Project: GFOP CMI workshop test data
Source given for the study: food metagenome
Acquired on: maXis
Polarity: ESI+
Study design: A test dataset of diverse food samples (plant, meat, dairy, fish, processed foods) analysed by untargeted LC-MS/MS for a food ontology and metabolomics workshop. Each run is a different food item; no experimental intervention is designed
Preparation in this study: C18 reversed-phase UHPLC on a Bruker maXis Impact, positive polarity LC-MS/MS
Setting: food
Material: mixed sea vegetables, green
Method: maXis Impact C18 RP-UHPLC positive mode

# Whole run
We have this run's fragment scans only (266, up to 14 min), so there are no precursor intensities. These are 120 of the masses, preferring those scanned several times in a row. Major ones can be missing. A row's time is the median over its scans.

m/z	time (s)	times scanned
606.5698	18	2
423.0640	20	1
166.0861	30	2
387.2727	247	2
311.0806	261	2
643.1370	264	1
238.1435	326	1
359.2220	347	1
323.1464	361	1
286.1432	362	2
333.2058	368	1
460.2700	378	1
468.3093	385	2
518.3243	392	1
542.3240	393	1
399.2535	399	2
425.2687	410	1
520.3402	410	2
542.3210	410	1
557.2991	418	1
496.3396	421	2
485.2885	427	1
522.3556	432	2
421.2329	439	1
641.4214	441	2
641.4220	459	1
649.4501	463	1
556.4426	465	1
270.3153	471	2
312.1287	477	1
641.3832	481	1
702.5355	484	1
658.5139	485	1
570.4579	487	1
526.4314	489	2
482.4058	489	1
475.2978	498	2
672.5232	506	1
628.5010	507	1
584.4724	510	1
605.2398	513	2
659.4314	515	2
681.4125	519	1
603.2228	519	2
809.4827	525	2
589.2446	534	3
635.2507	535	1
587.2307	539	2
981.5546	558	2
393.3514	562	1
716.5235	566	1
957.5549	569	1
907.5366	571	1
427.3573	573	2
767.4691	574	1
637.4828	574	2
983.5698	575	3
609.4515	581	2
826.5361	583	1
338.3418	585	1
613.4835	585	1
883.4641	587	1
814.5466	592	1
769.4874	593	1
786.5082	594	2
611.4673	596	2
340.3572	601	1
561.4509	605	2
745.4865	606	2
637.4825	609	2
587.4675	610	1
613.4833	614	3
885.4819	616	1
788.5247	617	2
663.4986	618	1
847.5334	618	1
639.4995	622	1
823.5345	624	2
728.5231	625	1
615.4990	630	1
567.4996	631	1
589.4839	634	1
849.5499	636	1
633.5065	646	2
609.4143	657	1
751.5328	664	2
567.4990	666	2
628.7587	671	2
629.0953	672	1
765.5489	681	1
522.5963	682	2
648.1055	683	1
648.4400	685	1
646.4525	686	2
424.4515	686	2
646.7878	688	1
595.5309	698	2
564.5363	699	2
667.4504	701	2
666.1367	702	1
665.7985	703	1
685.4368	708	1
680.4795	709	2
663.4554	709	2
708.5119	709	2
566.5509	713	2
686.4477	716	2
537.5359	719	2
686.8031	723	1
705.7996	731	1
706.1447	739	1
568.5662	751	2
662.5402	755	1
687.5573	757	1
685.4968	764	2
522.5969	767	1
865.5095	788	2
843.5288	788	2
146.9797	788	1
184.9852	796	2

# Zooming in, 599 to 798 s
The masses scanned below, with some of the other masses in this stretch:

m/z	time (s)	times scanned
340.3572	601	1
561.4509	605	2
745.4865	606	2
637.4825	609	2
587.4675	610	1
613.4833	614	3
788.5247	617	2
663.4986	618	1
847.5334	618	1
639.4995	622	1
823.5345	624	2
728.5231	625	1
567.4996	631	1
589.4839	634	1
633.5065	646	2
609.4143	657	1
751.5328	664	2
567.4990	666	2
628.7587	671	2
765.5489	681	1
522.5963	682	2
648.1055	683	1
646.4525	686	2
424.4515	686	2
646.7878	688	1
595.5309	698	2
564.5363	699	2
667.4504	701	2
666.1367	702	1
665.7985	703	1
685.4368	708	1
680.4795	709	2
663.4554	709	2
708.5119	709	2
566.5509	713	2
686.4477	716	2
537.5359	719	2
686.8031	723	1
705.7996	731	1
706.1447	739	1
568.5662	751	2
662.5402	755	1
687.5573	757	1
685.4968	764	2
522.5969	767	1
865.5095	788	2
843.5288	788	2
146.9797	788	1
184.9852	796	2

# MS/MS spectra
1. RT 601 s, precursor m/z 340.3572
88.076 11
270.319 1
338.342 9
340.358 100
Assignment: C22H46NO+; most likely C22H45NO as [M+H]+. No structure assigned. Estimated probability 0.98.
Ranked candidates for C22H45NO [M+H]+: 0.11 N-octadecylbutanamide, CCCCCCCCCCCCCCCCCCNC(=O)CCC | 0.06 4-octadecylmorpholine, CCCCCCCCCCCCCCCCCCN1CCOCC1 | 0.03 2-methyl-N-octadecylpropanamide, CCCCCCCCCCCCCCCCCCNC(=O)C(C)C | 0.80 something else
Annotated peaks: 88.076: C4H10NO+ | 340.358: C22H46NO+ (precursor)

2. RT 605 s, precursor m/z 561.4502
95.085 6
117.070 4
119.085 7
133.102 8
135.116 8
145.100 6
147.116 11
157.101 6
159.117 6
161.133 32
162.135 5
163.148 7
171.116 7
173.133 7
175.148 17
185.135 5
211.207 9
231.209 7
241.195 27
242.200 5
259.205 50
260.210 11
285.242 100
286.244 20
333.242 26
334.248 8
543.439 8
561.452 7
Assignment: Tentative composition C35H61O5+.
Annotated peaks: 95.085: C7H11+ | 117.070: C9H9+ | 119.085: C9H11+ | 133.102: C10H13+ | 135.116: C10H15+ | 145.100: C11H13+ | 147.116: C11H15+ | 157.101: C12H13+ | 159.117: C12H15+ | 161.133: C12H17+ | 163.148: C12H19+ | 171.116: C13H15+ | 173.133: C13H17+ | 175.148: C13H19+ | 241.195: C18H25+ | 259.205: C18H27O+ | 285.242: C17H33O3+ | 333.242: C21H33O3+ | 543.439: C35H59O4+ (loss of H2O) | 561.452: C35H61O5+ (precursor)

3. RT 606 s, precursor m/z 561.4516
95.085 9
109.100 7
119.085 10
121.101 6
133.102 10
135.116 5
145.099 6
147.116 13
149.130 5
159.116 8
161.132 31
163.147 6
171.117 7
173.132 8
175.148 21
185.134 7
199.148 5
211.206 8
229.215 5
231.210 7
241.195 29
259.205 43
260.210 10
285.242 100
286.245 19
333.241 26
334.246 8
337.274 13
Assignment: Tentative composition C35H61O5+.
Annotated peaks: 95.085: C7H11+ | 109.100: C8H13+ | 119.085: C9H11+ | 121.101: C9H13+ | 133.102: C10H13+ | 135.116: C10H15+ | 147.116: C11H15+ | 159.116: C12H15+ | 161.132: C12H17+ | 163.147: C12H19+ | 171.117: C13H15+ | 173.132: C13H17+ | 175.148: C13H19+ | 199.148: C15H19+ | 211.206: C14H27O+ | 229.215: C14H29O2+ | 231.210: C17H27+ | 241.195: C18H25+ | 259.205: C18H27O+ | 285.242: C17H33O3+ | 333.241: C21H33O3+ | 337.274: C21H37O3+

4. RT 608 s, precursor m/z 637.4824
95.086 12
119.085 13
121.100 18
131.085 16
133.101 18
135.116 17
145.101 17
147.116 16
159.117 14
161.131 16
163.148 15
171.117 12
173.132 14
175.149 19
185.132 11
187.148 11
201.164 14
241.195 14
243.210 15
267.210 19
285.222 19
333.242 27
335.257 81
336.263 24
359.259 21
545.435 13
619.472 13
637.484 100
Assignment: C41H65O5+; most likely C41H64O5 as [M+H]+. No structure assigned. Estimated probability 0.90.
Annotated peaks: 95.086: C7H11+ | 119.085: C9H11+ | 121.100: C9H13+ | 131.085: C10H11+ | 133.101: C10H13+ | 135.116: C10H15+ | 145.101: C11H13+ | 147.116: C11H15+ | 159.117: C12H15+ | 163.148: C12H19+ | 171.117: C13H15+ | 173.132: C13H17+ | 185.132: C14H17+ | 187.148: C14H19+ | 201.164: C15H21+ | 241.195: C18H25+ | 243.210: C18H27+ | 267.210: C20H27+ | 285.222: C20H29O+ | 333.242: C21H33O3+ | 335.257: C21H35O3+ | 359.259: C23H35O3+ | 545.435: C38H57O2+ (loss of C3H8O3) | 619.472: C41H63O4+ (loss of H2O) | 637.484: C41H65O5+ (precursor)

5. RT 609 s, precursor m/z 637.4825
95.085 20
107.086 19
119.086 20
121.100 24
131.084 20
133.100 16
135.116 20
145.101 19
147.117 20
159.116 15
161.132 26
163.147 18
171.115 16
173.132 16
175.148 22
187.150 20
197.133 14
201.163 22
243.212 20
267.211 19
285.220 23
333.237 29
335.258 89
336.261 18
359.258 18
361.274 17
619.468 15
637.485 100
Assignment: C41H65O5+; most likely C41H64O5 as [M+H]+. No structure assigned. Estimated probability 0.88. Class: Glycerolipids.
Annotated peaks: 95.085: C7H11+ | 107.086: C8H11+ | 121.100: C9H13+ | 131.084: C10H11+ | 133.100: C10H13+ | 135.116: C10H15+ | 145.101: C11H13+ | 147.117: C11H15+ | 159.116: C12H15+ | 161.132: C12H17+ | 163.147: C12H19+ | 173.132: C13H17+ | 175.148: C13H19+ | 201.163: C15H21+ | 267.211: C20H27+ | 285.220: C20H29O+ | 335.258: C21H35O3+ | 359.258: C23H35O3+ | 361.274: C23H37O3+ | 619.468: C41H63O4+ (loss of H2O) | 637.485: C41H65O5+ (precursor)

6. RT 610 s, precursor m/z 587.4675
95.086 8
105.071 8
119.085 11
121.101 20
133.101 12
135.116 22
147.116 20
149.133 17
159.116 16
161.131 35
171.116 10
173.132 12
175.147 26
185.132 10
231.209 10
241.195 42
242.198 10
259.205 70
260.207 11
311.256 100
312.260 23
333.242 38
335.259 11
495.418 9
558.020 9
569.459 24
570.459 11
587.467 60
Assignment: Tentative composition C37H63O5+.
Annotated peaks: 95.086: C7H11+ | 119.085: C9H11+ | 121.101: C9H13+ | 133.101: C10H13+ | 135.116: C10H15+ | 147.116: C11H15+ | 149.133: C11H17+ | 159.116: C12H15+ | 161.131: C12H17+ | 171.116: C13H15+ | 173.132: C13H17+ | 175.147: C13H19+ | 185.132: C14H17+ | 231.209: C17H27+ | 241.195: C18H25+ | 259.205: C18H27O+ | 311.256: C19H35O3+ | 333.242: C21H33O3+ | 335.259: C21H35O3+ | 495.418: C34H55O2+ (loss of C3H8O3) | 587.467: C37H63O5+ (precursor)

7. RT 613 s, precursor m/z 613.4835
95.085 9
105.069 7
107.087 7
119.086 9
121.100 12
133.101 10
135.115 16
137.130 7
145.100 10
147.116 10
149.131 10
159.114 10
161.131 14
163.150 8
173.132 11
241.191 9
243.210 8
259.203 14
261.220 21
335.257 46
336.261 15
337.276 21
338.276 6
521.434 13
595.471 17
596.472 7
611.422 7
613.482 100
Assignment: C39H65O5+; most likely C39H64O5 as [M+H]+. No structure assigned. Estimated probability 0.96. Class: Glycerolipids.
Annotated peaks: 95.085: C7H11+ | 105.069: C8H9+ | 119.086: C9H11+ | 121.100: C9H13+ | 133.101: C10H13+ | 145.100: C11H13+ | 147.116: C11H15+ | 161.131: C12H17+ | 173.132: C13H17+ | 243.210: C18H27+ | 261.220: C18H29O+ | 335.257: C21H35O3+ | 521.434: C36H57O2+ (loss of C3H8O3) | 595.471: C39H63O4+ (loss of H2O) | 613.482: C39H65O5+ (precursor)

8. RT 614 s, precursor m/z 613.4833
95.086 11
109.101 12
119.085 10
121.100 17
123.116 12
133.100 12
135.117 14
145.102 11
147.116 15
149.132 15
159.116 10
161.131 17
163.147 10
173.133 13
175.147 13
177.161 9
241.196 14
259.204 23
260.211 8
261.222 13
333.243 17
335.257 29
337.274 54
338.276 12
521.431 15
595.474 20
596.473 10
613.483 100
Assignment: C39H65O5+; most likely C39H64O5 as [M+H]+. No structure assigned. Estimated probability 0.94.
Annotated peaks: 95.086: C7H11+ | 109.101: C8H13+ | 119.085: C9H11+ | 121.100: C9H13+ | 123.116: C9H15+ | 133.100: C10H13+ | 135.117: C10H15+ | 145.102: C11H13+ | 147.116: C11H15+ | 149.132: C11H17+ | 159.116: C12H15+ | 173.133: C13H17+ | 175.147: C13H19+ | 259.204: C18H27O+ | 261.222: C18H29O+ | 333.243: C21H33O3+ | 335.257: C21H35O3+ | 337.274: C21H37O3+ | 613.483: C39H65O5+ (precursor)

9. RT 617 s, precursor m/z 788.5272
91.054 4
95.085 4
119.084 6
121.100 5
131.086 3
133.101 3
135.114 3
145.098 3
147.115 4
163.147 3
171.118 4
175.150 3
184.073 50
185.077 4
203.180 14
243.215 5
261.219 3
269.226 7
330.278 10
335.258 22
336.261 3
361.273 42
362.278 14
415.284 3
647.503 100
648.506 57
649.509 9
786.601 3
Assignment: The ion is C45H75NO8P+. Estimated probability 0.97.
Annotated peaks: 121.100: C9H13+ | 184.073: C5H15NO4P+ | 203.180: C15H23+ | 269.226: C20H29+ | 330.278: C22H36NO+ | 335.258: C21H35O3+ | 361.273: C23H37O3+ | 647.503: C43H67O4+

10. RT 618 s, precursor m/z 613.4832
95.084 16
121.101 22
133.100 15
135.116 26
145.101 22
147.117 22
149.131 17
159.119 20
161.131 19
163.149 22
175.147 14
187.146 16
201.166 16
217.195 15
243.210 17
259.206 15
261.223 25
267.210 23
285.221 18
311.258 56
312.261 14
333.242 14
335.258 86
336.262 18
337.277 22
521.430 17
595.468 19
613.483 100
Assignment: C39H65O5+; most likely C39H64O5 as [M+H]+. No structure assigned. Estimated probability 0.81.
Annotated peaks: 95.084: C7H11+ | 121.101: C9H13+ | 133.100: C10H13+ | 135.116: C10H15+ | 145.101: C11H13+ | 147.117: C11H15+ | 161.131: C12H17+ | 175.147: C13H19+ | 217.195: C16H25+ | 243.210: C18H27+ | 259.206: C18H27O+ | 267.210: C20H27+ | 285.221: C20H29O+ | 311.258: C19H35O3+ | 333.242: C21H33O3+ | 335.258: C21H35O3+ | 595.468: C39H63O4+ (loss of H2O) | 613.483: C39H65O5+ (precursor)

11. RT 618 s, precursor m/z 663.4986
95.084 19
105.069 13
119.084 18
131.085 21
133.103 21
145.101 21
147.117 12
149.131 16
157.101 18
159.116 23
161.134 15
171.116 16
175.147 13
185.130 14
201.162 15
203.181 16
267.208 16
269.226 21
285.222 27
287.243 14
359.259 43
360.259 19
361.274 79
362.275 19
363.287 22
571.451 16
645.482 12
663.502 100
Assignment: Small ions: 171.116 C13H15+, 159.116 C12H15+, 157.101 C12H13+, 147.117 C11H15+, 145.101 C11H13+, 131.085 C10H11+, 105.069 C8H9+.

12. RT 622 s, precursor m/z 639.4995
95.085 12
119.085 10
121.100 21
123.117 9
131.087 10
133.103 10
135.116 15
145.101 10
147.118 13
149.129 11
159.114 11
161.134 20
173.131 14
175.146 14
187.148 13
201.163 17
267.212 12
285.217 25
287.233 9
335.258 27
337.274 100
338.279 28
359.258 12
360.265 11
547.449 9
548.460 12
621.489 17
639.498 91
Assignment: C41H67O5+; most likely C41H66O5 as [M+H]+. No structure assigned. Estimated probability 0.83. Class: Glycerolipids.
Annotated peaks: 95.085: C7H11+ | 119.085: C9H11+ | 121.100: C9H13+ | 123.117: C9H15+ | 135.116: C10H15+ | 145.101: C11H13+ | 187.148: C14H19+ | 201.163: C15H21+ | 335.258: C21H35O3+ | 337.274: C21H37O3+ | 359.258: C23H35O3+ | 360.265: C23H36O3+• | 547.449: C38H59O2+ (loss of C3H8O3) | 548.460: C38H60O2+• | 621.489: C41H65O4+ (loss of H2O) | 639.498: C41H67O5+ (precursor)

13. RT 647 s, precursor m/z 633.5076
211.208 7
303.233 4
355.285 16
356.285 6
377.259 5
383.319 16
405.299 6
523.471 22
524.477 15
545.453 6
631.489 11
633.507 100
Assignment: C37H70NaO6+; most likely C37H70O6 as [M+Na]+. No structure assigned. Estimated probability 0.97.
Annotated peaks: 303.233: C20H31O2+ | 355.285: C21H39O4+ | 405.299: C23H42NaO4+ | 633.507: C37H70NaO6+ (precursor)

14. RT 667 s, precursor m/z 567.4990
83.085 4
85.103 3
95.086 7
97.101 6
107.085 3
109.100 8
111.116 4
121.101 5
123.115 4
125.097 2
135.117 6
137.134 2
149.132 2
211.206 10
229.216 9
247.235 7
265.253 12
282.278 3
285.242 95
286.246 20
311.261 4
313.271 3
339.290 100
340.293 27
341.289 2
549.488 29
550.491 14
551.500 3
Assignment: C35H67O5+; most likely C35H66O5 as [M+H]+. No structure assigned. Estimated probability 0.99. Class: Glycerolipids.
Annotated peaks: 83.085: C6H11+ | 95.086: C7H11+ | 97.101: C7H13+ | 109.100: C8H13+ | 111.116: C8H15+ | 121.101: C9H13+ | 135.117: C10H15+ | 211.206: C14H27O+ | 229.216: C14H29O2+ | 265.253: C18H33O+ | 285.242: C17H33O3+ | 339.290: C21H39O3+ | 549.488: C35H65O4+ (loss of H2O)

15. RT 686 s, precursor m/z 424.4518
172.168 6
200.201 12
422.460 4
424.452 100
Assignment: The ion is C28H58NO+. Estimated probability 0.94.
Ranked candidates for C28H57NO [M+H]+: 0.36 N-hexadecyldodecanamide, CCCCCCCCCCCCCCCCNC(=O)CCCCCCCCCCC | 0.17 N-octadecyldecanamide, CCCCCCCCCCCCCCCCCCNC(=O)CCCCCCCCC | 0.04 7,7-dimethyl-N-octadecyloctanamide, CCCCCCCCCCCCCCCCCCNC(=O)CCCCCC(C)(C)C | 0.43 something else
Annotated peaks: 172.168: C10H22NO+ | 200.201: C12H26NO+ | 424.452: C28H58NO+ (precursor)

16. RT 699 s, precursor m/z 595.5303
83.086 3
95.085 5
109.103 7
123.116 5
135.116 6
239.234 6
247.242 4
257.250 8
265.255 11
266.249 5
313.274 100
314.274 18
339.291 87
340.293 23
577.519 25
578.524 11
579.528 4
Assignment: C37H70O5, seen as [M+H]+: DG 16:0_18:1. Double-bond positions are not determined.
Annotated peaks: 123.116: C9H15+ | 135.116: C10H15+ | 247.242: C18H31+ | 313.274: C19H37O3+ | 577.519: C37H69O4+ (loss of H2O)

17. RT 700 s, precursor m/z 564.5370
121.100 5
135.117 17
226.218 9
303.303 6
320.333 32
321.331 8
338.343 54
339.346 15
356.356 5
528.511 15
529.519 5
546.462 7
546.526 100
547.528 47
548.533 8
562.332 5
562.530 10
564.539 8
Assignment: A weak lead: Cer 36:2;O2, C36H69NO3, [M+H]+. Estimated probability 0.69.
Annotated peaks: 121.100: C9H13+ | 135.117: C10H15+ | 303.303: C22H39+ | 338.343: C22H44NO+ | 528.511: C36H66NO+ (loss of 2 H2O) | 546.526: C36H68NO2+ (loss of H2O) | 564.539: C36H70NO3+ (precursor)

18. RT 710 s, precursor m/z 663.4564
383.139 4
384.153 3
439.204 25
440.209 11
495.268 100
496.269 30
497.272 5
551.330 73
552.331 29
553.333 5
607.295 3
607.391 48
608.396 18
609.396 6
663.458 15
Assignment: Neutral formula C42H63O4P ([M+H]+); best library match Tris(2,4-di-tert-butylphenyl)phosphate, SMILES CC(C)(C)c1ccc(OP(=O)(Oc2ccc(C(C)(C)C)cc2C(C)(C)C)Oc2ccc(C(C)(C)C)cc2C(C)(C)C)c(C(C)(C)C)c1.
Annotated peaks: 383.139: C22H24O4P+ | 439.204: C26H32O4P+ | 551.330: C34H48O4P+ | 607.391: C38H56O4P+ (loss of C4H8) | 663.458: C42H64O4P+ (precursor)

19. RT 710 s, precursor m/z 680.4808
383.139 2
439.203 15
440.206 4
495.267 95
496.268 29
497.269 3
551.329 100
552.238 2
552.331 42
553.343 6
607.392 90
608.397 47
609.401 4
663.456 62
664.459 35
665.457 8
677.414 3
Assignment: Elutes with scan 18, and the two masses fit one molecule, C42H63O4P, as [M+H]+ there and [M+NH4]+ here. [M+NH4]+ of C42H63O4P, probably Tris(2,4-di-tert-butylphenyl)phosphate, CC(C)(C)c1ccc(OP(=O)(Oc2ccc(C(C)(C)C)cc2C(C)(C)C)Oc2ccc(C(C)(C)C)cc2C(C)(C)C)c(C(C)(C)C)c1. Estimated probability 0.80.
Ranked candidates for C42H63O4P [M+NH4]+: 0.80 Tris(2,4-di-tert-butylphenyl)phosphate, CC(C)(C)c1ccc(OP(=O)(Oc2ccc(C(C)(C)C)cc2C(C)(C)C)Oc2ccc(C(C)(C)C)cc2C(C)(C)C)c(C(C)(C)C)c1 | 0.20 something else
Annotated peaks: 439.203: C26H32O4P+ | 495.267: C30H40O4P+ | 551.329: C34H48O4P+ | 553.343: C34H50O4P+ | 607.392: C38H56O4P+ (loss of C4H11N) | 608.397: C38H57O4P+• | 663.456: C42H64O4P+ (loss of NH3) | 664.459: C42H65O4P+•

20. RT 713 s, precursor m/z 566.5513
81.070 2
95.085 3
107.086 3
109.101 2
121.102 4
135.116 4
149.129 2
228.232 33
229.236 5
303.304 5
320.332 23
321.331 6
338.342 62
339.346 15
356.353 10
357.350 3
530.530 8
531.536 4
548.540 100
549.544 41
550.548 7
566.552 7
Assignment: A weak lead: Cer 36:1;O2, C36H71NO3, [M+H]+. Estimated probability 0.56.
Annotated peaks: 228.232: C14H30NO+ | 303.304: C22H39+ | 320.332: C22H42N+ | 338.342: C22H44NO+ | 356.353: C22H46NO2+ | 530.530: C36H68NO+ (loss of 2 H2O) | 548.540: C36H70NO2+ (loss of H2O) | 566.552: C36H72NO3+ (precursor)

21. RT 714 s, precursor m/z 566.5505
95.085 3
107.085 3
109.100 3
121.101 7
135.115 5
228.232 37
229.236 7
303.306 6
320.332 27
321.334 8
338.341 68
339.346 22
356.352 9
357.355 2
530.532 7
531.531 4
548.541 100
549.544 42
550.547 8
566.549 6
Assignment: A weak lead: Cer 36:1;O2, C36H71NO3, [M+H]+. Estimated probability 0.57.
Annotated peaks: 121.101: C9H13+ | 228.232: C14H30NO+ | 320.332: C22H42N+ | 338.341: C22H44NO+ | 356.352: C22H46NO2+ | 548.541: C36H70NO2+ (loss of H2O) | 566.549: C36H72NO3+ (precursor)

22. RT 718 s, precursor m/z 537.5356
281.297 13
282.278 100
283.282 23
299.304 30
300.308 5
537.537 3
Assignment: Tentatively N-[2-(hexadecanoylamino)ethyl]hexadecanamide, CCCCCCCCCCCCCCCC(=O)NCCNC(=O)CCCCCCCCCCCCCCC or a related isomer (C34H68N2O2, [M+H]+). Estimated probability 0.68. Class: Fatty Acyls.
Annotated peaks: 282.278: C18H36NO+ | 299.304: C18H39N2O+ | 537.537: C34H69N2O2+ (precursor)

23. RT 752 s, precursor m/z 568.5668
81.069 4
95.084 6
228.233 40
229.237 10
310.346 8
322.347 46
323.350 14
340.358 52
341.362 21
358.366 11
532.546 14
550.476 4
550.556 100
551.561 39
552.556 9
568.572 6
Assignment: A weak lead: Cer 36:0;O2, C36H73NO3, [M+H]+. Estimated probability 0.65.
Annotated peaks: 310.346: C21H44N+ | 322.347: C22H44N+ | 340.358: C22H46NO+ | 358.366: C22H48NO2+ | 532.546: C36H70NO+ (loss of 2 H2O) | 550.556: C36H72NO2+ (loss of H2O) | 568.572: C36H74NO3+ (precursor)

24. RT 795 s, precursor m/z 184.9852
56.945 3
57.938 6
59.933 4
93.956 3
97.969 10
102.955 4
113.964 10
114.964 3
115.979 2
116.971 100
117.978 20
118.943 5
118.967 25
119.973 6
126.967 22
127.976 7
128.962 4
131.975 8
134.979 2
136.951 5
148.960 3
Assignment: Reads as inorganic or metal-containing ion. Estimated probability 0.80.

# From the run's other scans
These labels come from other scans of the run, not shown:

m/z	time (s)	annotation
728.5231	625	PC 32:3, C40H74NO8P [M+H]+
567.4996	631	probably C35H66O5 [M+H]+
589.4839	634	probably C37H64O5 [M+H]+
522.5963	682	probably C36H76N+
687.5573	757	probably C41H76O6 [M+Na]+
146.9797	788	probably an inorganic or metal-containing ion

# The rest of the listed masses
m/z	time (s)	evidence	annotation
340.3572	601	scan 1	probably C22H45NO [M+H]+
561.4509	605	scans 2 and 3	tentatively C35H61O5+
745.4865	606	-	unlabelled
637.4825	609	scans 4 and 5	probably C41H64O5 [M+H]+
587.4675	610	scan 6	tentatively C37H63O5+
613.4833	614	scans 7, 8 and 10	probably C39H64O5 [M+H]+
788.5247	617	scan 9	C45H75NO8P+
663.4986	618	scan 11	unlabelled
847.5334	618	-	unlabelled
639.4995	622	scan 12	probably C41H66O5 [M+H]+
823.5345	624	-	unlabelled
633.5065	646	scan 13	probably C37H70O6 [M+Na]+
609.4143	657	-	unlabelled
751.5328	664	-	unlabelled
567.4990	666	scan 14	probably C35H66O5 [M+H]+
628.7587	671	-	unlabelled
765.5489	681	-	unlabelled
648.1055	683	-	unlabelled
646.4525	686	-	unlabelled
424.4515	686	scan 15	C28H58NO+
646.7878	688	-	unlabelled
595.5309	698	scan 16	putatively DG 16:0_18:1, C37H70O5 [M+H]+
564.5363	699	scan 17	tentatively Cer 36:2;O2, C36H69NO3 [M+H]+
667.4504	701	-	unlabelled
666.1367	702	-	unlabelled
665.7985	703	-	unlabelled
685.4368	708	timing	probably [M+Na]+ of the molecule that gives 663.4554 (putatively Tris(2,4-di-tert-butylphenyl)phosphate), usually a lab contaminant
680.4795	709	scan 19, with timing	probably [M+NH4]+ of the molecule that gives 663.4554 (putatively Tris(2,4-di-tert-butylphenyl)phosphate), usually a lab contaminant
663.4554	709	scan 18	putatively Tris(2,4-di-tert-butylphenyl)phosphate, C42H63O4P [M+H]+, usually a lab contaminant
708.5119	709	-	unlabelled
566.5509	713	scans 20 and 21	tentatively Cer 36:1;O2, C36H71NO3 [M+H]+
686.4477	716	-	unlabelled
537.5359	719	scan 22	tentatively N-[2-(hexadecanoylamino)ethyl]hexadecanamide or an isomer, C34H68N2O2 [M+H]+, usually a lab contaminant
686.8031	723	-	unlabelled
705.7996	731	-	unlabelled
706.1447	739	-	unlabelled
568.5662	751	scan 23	tentatively Cer 36:0;O2, C36H73NO3 [M+H]+
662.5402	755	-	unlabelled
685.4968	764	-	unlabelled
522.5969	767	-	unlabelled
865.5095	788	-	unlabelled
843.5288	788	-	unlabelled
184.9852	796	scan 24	probably an inorganic or metal-containing ion

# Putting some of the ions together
- At 709 s, 3 masses probably come from one molecule, putatively Tris(2,4-di-tert-butylphenyl)phosphate (C42H63O4P), usually a lab contaminant: 663.4554 [M+H]+, 685.4368 [M+Na]+ and 680.4795 [M+NH4]+.